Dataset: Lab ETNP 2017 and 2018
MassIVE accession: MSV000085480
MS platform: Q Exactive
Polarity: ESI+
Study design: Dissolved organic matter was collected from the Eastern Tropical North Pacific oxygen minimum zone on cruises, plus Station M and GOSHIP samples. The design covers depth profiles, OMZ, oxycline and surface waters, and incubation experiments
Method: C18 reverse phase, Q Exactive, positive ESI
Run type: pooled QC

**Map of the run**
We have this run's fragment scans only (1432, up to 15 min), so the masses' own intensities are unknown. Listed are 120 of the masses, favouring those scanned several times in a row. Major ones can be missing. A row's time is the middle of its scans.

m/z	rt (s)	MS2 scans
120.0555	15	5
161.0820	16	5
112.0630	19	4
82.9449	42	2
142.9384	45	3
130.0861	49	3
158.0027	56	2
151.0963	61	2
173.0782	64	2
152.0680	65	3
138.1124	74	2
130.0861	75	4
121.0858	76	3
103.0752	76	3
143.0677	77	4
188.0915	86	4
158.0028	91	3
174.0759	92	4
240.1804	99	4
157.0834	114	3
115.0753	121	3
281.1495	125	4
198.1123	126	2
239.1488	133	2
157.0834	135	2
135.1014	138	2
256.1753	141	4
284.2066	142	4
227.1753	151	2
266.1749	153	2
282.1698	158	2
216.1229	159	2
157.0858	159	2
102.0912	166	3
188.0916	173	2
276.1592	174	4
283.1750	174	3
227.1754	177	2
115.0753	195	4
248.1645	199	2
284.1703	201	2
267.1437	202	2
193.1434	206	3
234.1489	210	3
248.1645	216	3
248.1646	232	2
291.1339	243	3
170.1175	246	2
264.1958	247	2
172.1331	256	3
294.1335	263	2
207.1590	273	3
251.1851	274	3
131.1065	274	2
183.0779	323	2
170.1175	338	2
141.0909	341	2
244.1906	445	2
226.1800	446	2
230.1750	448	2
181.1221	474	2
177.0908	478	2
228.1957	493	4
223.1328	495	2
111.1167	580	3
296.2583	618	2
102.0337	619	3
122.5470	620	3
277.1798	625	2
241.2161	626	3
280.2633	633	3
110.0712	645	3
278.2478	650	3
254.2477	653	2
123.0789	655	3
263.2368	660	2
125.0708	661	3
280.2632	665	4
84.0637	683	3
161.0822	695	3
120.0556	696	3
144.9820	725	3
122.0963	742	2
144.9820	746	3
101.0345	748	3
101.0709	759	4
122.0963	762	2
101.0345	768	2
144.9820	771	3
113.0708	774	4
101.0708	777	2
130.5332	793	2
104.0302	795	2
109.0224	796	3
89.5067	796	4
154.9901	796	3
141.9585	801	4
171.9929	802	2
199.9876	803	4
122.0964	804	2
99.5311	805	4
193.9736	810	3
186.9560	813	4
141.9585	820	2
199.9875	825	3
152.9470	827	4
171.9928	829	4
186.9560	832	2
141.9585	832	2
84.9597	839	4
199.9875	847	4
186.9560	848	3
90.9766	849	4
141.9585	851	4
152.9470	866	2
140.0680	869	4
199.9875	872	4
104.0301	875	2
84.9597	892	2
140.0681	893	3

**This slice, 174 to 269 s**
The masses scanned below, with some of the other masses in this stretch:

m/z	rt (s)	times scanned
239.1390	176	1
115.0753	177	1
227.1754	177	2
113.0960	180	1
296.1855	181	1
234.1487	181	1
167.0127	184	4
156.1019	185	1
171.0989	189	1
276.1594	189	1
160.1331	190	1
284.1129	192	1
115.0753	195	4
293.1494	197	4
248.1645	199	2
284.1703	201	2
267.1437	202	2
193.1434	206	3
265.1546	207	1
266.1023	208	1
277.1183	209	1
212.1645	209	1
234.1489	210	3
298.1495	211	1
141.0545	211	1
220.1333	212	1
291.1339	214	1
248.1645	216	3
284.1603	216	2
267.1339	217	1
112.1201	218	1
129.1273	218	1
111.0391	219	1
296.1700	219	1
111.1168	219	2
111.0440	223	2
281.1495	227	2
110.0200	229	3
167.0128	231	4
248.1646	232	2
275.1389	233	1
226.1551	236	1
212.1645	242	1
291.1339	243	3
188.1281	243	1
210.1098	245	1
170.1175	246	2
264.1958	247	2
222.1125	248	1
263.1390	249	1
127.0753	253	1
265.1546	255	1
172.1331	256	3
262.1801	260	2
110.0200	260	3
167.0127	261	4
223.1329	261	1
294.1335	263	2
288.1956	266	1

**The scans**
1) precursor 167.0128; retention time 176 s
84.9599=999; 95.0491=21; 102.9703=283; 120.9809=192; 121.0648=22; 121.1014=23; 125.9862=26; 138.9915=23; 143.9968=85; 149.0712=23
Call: Likely inorganic or metal-containing ion. Estimated probability 0.80.

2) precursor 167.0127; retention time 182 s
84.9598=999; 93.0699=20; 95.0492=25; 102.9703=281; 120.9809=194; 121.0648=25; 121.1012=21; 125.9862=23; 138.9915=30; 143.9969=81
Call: Likely inorganic or metal-containing ion. Estimated probability 0.80.

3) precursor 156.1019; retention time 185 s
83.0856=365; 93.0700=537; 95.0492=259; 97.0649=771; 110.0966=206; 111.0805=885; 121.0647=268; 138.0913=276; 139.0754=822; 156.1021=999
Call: Assigned product ions: 139.0754 C8H11O2+, 111.0805 C7H11O+, 97.0649 C6H9O+. Composition C8H14NO2+; not identified further. Estimated probability 0.99.

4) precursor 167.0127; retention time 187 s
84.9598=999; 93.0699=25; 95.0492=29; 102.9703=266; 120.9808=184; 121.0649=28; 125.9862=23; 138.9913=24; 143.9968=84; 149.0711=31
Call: Likely inorganic or metal-containing ion. Estimated probability 0.80.

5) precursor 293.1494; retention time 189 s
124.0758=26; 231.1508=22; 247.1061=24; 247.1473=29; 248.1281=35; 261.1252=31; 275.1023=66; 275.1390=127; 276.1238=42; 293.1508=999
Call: Assigned ions: 276.1238 C15H18NO4+, 275.1390 C15H19N2O3+, 248.1281 C14H18NO3+, 124.0758 C7H10NO+. C15H21N2O4+; most likely C15H20N2O4 as [M+H]+. No structure assigned. Estimated probability 0.71.
Ranked candidates for C15H20N2O4 [M+H]+: 0.09 Epiderstatin, CC1CC(C)C(O)=NC1=CC(=O)CC1CC(=O)N=C(O)C1 | 0.08 Bripiodionen, CC(C)C1OC(=C2C(=O)C(CC(N)=O)N=C2O)C=CC1C | 0.83 other

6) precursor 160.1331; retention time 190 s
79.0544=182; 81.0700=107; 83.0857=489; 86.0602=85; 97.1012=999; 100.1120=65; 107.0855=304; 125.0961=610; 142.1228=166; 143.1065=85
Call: Fragments: 125.0961 C8H13O+, 97.1012 C7H13+. Composition C8H18NO2+; not identified further. Estimated probability 1.00.

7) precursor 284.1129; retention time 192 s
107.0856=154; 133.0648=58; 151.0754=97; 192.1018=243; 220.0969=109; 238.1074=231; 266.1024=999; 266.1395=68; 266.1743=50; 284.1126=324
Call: Fragment formulas: 266.1024 C13H16NO5+, 192.1018 C11H14NO2+. C13H18NO6+; most likely C13H17NO6 as [M+H]+. No structure assigned. Estimated probability 0.95.

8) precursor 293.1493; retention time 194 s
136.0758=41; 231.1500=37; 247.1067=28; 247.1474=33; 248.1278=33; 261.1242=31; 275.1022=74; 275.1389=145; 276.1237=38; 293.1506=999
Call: Assigned ions: 276.1237 C15H18NO4+, 275.1389 C15H19N2O3+, 231.1500 C14H19N2O+, 136.0758 C8H10NO+. Composition C15H21N2O4+; not identified further. Estimated probability 0.98.
Ranked candidates for C15H20N2O4 [M+H]+: 0.07 Epiderstatin, CC1CC(C)C(O)=NC1=CC(=O)CC1CC(=O)N=C(O)C1 | 0.06 Bripiodionen, CC(C)C1OC(=C2C(=O)C(CC(N)=O)N=C2O)C=CC1C | 0.87 other

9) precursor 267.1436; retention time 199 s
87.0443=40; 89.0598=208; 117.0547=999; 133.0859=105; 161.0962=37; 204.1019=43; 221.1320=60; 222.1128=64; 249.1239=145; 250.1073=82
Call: Assigned ions: 117.0547 C5H9O3+, 89.0598 C4H9O2+. C11H23O7+; most likely C11H22O7 as [M+H]+. No structure assigned. Estimated probability 0.97. Likely class: Carboxylic acids and derivatives.
Ranked candidates for C11H22O7 [M+H]+: 0.22 COC(=O)COCCOCCOCCOCCO | 0.78 other

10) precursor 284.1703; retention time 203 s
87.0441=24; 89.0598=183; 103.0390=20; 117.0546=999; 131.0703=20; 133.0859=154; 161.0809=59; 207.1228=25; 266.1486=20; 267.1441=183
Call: Comes out with scan 9, and together they fit one molecule, C11H22O7, as [M+H]+ there and [M+NH4]+ here. Fragment formulas: 267.1441 C11H23O7+, 133.0859 C6H13O3+, 117.0546 C5H9O3+, 89.0598 C4H9O2+. Tentatively COC(=O)COCCOCCOCCOCCO (C11H22O7, [M+NH4]+). Estimated probability 0.69. Likely class: Carboxylic acids and derivatives.
Ranked candidates for C11H22O7 [M+NH4]+: 0.69 COC(=O)COCCOCCOCCOCCO | 0.31 other

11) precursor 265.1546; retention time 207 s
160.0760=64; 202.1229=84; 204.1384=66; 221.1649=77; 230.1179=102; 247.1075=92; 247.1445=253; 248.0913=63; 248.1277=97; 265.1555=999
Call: Tentative composition C14H21N2O3+. Estimated probability 0.69.

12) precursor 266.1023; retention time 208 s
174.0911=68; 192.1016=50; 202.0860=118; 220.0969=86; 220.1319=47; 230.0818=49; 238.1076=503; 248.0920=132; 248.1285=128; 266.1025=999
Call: Composition C13H16NO5+; not identified further. Estimated probability 0.99.

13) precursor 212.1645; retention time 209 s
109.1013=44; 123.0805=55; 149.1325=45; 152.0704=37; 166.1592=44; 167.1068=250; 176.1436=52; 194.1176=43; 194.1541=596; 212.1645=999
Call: Composition C12H22NO2+; not identified further. Estimated probability 1.00.

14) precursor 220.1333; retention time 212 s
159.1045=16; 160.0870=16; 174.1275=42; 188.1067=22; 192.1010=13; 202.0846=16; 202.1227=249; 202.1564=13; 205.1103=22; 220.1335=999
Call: Assigned ions: 202.1227 C13H16NO+, 188.1067 C12H14NO+, 174.1275 C12H16N+. Composition C13H18NO2+; not identified further. Estimated probability 1.00.

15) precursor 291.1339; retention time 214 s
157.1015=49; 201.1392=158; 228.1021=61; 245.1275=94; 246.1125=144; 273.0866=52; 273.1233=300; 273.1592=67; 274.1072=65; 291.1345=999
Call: Composition C15H19N2O4+; not identified further. Estimated probability 0.99.

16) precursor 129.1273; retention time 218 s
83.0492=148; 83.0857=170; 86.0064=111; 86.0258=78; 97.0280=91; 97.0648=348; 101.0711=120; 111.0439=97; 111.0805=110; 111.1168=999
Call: Fragment formulas: 111.1168 C8H15+, 83.0857 C6H11+. Composition C8H17O+; not identified further. Estimated probability 1.00.

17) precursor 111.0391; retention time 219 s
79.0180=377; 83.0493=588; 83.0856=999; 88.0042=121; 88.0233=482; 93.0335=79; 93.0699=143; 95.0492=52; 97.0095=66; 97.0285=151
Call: No annotation.

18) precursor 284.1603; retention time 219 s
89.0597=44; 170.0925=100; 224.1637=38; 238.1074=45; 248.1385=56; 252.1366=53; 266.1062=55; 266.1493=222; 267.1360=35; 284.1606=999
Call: Fragment formulas: 266.1493 C13H20N3O3+, 248.1385 C13H18N3O2+, 170.0925 C7H12N3O2+. Tentative composition C13H22N3O4+. Estimated probability 0.85.

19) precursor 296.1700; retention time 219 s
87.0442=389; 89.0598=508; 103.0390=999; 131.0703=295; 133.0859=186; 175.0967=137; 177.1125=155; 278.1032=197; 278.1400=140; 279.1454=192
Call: Assigned product ions: 103.0390 C4H7O3+, 89.0598 C4H9O2+. Tentatively 1,4,7,10,13,16-hexaoxacyclooctadecan-2-one, O=C1COCCOCCOCCOCCOCCO1 (C12H22O7, [M+NH4]+). Estimated probability 0.64.
Ranked candidates for C12H22O7 [M+NH4]+: 0.64 1,4,7,10,13,16-hexaoxacyclooctadecan-2-one, O=C1COCCOCCOCCOCCOCCO1 | 0.36 other

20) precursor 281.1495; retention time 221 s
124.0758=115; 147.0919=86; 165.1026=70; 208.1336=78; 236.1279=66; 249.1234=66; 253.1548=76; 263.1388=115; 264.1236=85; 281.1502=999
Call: Peaks explained: 263.1388 C14H19N2O3+, 124.0758 C7H10NO+. Tentative composition C14H21N2O4+. Estimated probability 0.80.

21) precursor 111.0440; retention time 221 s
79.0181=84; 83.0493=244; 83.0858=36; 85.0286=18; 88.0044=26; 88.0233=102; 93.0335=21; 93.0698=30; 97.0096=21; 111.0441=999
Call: Fragment formulas: 83.0493 C5H7O+, 79.0181 C5H3O+. Composition C6H7O2+; not identified further. Estimated probability 0.99.
Ranked candidates for C6H6O2 [M+H]+: 0.22 methyl pent-4-en-2-ynoate, C=CC#CC(=O)OC | 0.03 5-methoxypent-4-en-2-ynal, COC=CC#CC=O | 0.75 other

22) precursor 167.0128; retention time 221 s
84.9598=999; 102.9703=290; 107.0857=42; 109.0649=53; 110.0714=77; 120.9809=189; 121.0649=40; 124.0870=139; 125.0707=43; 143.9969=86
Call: Likely inorganic or metal-containing ion. Estimated probability 0.80.

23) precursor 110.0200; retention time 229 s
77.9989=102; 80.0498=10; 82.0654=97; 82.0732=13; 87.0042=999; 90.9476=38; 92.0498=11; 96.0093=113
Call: Likely inorganic or metal-containing ion. This scan alone may not settle the call. Estimated probability 0.90.

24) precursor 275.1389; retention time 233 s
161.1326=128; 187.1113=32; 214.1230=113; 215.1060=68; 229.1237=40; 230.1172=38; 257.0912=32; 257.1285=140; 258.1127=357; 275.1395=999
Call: Composition C15H19N2O3+; not identified further. Estimated probability 0.99.

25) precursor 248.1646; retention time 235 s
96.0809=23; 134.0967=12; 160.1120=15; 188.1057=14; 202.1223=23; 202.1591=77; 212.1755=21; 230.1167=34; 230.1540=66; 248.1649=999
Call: Assigned ions: 230.1540 C15H20NO+, 202.1591 C14H20N+, 202.1223 C13H16NO+, 160.1120 C11H14N+, 134.0967 C9H12N+, 96.0809 C6H10N+. C15H22NO2+; most likely C15H21NO2 as [M+H]+. No structure assigned. Estimated probability 0.83.

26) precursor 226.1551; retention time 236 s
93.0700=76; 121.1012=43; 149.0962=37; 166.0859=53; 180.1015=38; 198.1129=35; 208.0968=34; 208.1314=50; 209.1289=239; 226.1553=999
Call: Peaks explained: 209.1289 C11H17N2O2+, 93.0700 C7H9+. C11H20N3O2+; most likely C11H19N3O2 as [M+H]+. No structure assigned. Estimated probability 0.78.

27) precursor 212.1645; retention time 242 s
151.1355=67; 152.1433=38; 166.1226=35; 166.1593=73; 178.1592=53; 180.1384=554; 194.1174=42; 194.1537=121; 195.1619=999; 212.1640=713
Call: Assigned product ions: 194.1537 C12H20NO+, 180.1384 C11H18NO+, 166.1593 C11H20N+. Composition C12H22NO2+; not identified further. Estimated probability 1.00.

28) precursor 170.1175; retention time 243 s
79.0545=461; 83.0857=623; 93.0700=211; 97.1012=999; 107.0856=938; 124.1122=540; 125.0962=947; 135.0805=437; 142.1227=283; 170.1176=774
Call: Composition C9H16NO2+; not identified further. Estimated probability 1.00.

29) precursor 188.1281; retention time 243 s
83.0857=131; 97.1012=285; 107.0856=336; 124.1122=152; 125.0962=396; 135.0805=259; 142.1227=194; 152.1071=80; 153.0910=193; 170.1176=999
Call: Peaks explained: 170.1176 C9H16NO2+, 125.0962 C8H13O+. Tentatively 9-amino-9-oxononanoic acid, NC(=O)CCCCCCCC(=O)O (C9H17NO3, [M+H]+). Estimated probability 0.53. Likely class: Fatty Acyls.
Ranked candidates for C9H17NO3 [M+H]+: 0.53 9-amino-9-oxononanoic acid, NC(=O)CCCCCCCC(=O)O | 0.07 8-amino-7-oxononanoic acid, CC(N)C(=O)CCCCCC(=O)O | 0.05 8-amino-2-methyl-8-oxooctanoic acid, CC(CCCCCC(N)=O)C(=O)O | 0.35 other

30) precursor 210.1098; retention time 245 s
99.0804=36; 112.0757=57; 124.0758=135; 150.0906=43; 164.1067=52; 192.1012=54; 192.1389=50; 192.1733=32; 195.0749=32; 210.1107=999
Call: Elutes with scan 29, and together they fit one molecule, C9H17NO3, as [M+H]+ there and [M+Na]+ here. So this ion is probably C9H17NNaO3+.

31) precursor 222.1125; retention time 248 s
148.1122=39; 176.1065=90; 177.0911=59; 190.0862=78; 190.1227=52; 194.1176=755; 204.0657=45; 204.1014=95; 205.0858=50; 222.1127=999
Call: Assigned product ions: 204.1014 C12H14NO2+, 194.1176 C11H16NO2+, 190.0862 C11H12NO2+, 176.1065 C11H14NO+. Composition C12H16NO3+; not identified further. Estimated probability 1.00.

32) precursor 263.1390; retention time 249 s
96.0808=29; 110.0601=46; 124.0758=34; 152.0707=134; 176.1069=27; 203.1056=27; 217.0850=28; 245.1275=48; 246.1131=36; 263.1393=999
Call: Composition C14H19N2O3+; not identified further. This scan alone may not settle the call. Estimated probability 0.93.

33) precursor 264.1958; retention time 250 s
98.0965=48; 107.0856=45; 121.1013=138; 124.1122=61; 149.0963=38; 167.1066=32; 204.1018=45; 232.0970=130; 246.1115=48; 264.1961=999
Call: Peaks explained: 124.1122 C8H14N+, 121.1013 C9H13+, 98.0965 C6H12N+. Composition C16H26NO2+; not identified further. Estimated probability 1.00.

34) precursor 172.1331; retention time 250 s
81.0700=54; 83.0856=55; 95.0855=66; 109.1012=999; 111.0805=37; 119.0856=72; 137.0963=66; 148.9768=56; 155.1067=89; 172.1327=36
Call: Assigned ions: 155.1067 C9H15O2+, 119.0856 C9H11+, 109.1012 C8H13+, 95.0855 C7H11+. C9H18NO2+; most likely C9H14O2 as [M+NH4]+. No structure assigned. Estimated probability 0.83.

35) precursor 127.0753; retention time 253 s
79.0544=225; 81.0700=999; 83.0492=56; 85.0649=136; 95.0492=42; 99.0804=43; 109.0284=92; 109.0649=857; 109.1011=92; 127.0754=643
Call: Fragment formulas: 109.0649 C7H9O+, 81.0700 C6H9+. C7H11O2+; most likely C7H10O2 as [M+H]+. No structure assigned. Estimated probability 0.95.
Ranked candidates for C7H10O2 [M+H]+: 0.30 CC1CC(C)C(=O)C1=O | 0.11 1-Cyclohexene-1-carboxylic acid, O=C(O)C1=CCCCC1 | 0.05 3,4-Dimethyl-1,2-cyclopentanedione, CC1CC(=O)C(=O)C1C | 0.05 3-Methyl-1,2-cyclohexanedione, CC1CCCC(=O)C1=O | 0.03 3,3-dimethylcyclopentane-1,2-dione, CC1(C)CCC(=O)C1=O | 0.46 other

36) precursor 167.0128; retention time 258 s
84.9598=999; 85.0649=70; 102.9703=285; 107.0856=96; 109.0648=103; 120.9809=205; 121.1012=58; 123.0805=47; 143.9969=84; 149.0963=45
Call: Likely inorganic or metal-containing ion. Estimated probability 0.80.

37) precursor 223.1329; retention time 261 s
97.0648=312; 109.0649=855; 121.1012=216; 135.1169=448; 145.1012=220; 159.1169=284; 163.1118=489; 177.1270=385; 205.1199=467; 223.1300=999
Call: Precursor loses CH2O2 to 177.1270, C2H4O2 to 163.1118, CH2O2 + H2O to 159.1169. Low-mass fragments fit 163.1118 C11H15O+, 159.1169 C12H15+, 135.1169 C10H15+, 109.0649 C7H9O+, 97.0648 C6H9O+.

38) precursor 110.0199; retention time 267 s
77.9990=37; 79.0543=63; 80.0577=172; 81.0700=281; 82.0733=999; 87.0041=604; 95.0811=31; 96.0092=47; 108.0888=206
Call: Likely inorganic or metal-containing ion. This scan alone may not settle the call. Estimated probability 0.90.

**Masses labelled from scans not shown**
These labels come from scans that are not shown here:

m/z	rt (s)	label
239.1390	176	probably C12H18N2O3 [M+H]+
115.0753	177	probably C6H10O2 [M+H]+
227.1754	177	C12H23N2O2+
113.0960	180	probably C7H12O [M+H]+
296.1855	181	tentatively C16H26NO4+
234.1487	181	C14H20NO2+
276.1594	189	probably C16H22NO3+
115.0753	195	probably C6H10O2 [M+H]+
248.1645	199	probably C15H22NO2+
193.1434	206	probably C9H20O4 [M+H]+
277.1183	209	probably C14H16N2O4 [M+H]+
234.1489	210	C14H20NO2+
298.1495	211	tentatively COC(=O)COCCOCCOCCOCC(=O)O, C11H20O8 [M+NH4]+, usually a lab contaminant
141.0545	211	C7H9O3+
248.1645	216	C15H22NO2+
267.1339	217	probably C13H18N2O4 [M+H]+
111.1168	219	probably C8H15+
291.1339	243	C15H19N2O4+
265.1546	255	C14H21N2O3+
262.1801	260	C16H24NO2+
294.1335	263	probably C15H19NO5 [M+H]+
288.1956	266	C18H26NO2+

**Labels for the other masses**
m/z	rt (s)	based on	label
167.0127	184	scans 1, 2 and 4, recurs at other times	probably an inorganic or metal-containing ion (perhaps background, or a peak's tail)
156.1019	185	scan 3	C8H14NO2+
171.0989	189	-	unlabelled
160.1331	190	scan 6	C8H18NO2+
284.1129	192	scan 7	probably C13H17NO6 [M+H]+
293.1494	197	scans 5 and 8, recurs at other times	probably C15H20N2O4 [M+H]+ (perhaps background, or a peak's tail)
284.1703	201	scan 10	tentatively COC(=O)COCCOCCOCCOCCO, C11H22O7 [M+NH4]+, usually a lab contaminant
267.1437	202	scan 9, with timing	probably [M+H]+ of the molecule that gives 284.1703 (tentatively COC(=O)COCCOCCOCCOCCO), usually a lab contaminant
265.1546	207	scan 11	tentatively C14H21N2O3+
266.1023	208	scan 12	C13H16NO5+
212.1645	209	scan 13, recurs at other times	C12H22NO2+ (perhaps background, or a peak's tail)
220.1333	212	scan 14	C13H18NO2+
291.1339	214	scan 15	C15H19N2O4+
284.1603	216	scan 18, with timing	probably [M+NH4]+ of the molecule that gives 267.1339 (C13H18N2O4)
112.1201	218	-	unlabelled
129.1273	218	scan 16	C8H17O+
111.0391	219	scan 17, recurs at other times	unlabelled (perhaps background, or a peak's tail)
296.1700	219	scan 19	tentatively 1,4,7,10,13,16-hexaoxacyclooctadecan-2-one, C12H22O7 [M+NH4]+, usually a lab contaminant
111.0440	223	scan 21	C6H7O2+
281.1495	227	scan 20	tentatively C14H21N2O4+
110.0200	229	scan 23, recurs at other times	probably an inorganic or metal-containing ion (perhaps background, or a peak's tail)
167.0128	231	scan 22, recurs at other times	probably an inorganic or metal-containing ion (perhaps background, or a peak's tail)
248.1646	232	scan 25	probably C15H21NO2 [M+H]+
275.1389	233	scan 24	C15H19N2O3+
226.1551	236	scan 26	probably C11H19N3O2 [M+H]+
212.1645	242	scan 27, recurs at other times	C12H22NO2+ (perhaps background, or a peak's tail)
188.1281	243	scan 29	tentatively 9-amino-9-oxononanoic acid, C9H17NO3 [M+H]+
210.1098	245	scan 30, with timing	probably [M+Na]+ of the molecule that gives 188.1281 (tentatively 9-amino-9-oxononanoic acid)
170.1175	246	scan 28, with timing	probably [M+H-H2O]+ of the molecule that gives 188.1281 (tentatively 9-amino-9-oxononanoic acid)
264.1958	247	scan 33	C16H26NO2+
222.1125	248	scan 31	C12H16NO3+
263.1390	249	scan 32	probably C14H19N2O3+
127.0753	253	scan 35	probably C7H10O2 [M+H]+
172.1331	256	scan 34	probably C9H14O2 [M+NH4]+
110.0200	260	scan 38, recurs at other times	probably an inorganic or metal-containing ion (perhaps background, or a peak's tail)
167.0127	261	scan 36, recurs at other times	probably an inorganic or metal-containing ion (perhaps background, or a peak's tail)
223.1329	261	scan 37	unlabelled

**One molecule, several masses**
- At 201 s, 2 masses probably come from one molecule, tentatively COC(=O)COCCOCCOCCOCCO (C11H22O7), usually a lab contaminant: 284.1703 [M+NH4]+ and 267.1437 [M+H]+.
- At 217 s, 2 masses probably come from one molecule, C13H18N2O4: 267.1339 [M+H]+ and 284.1603 [M+NH4]+.
- At 243 s, 3 masses probably come from one molecule, tentatively 9-amino-9-oxononanoic acid (C9H17NO3): 188.1281 [M+H]+, 210.1098 [M+Na]+ and 170.1175 [M+H-H2O]+.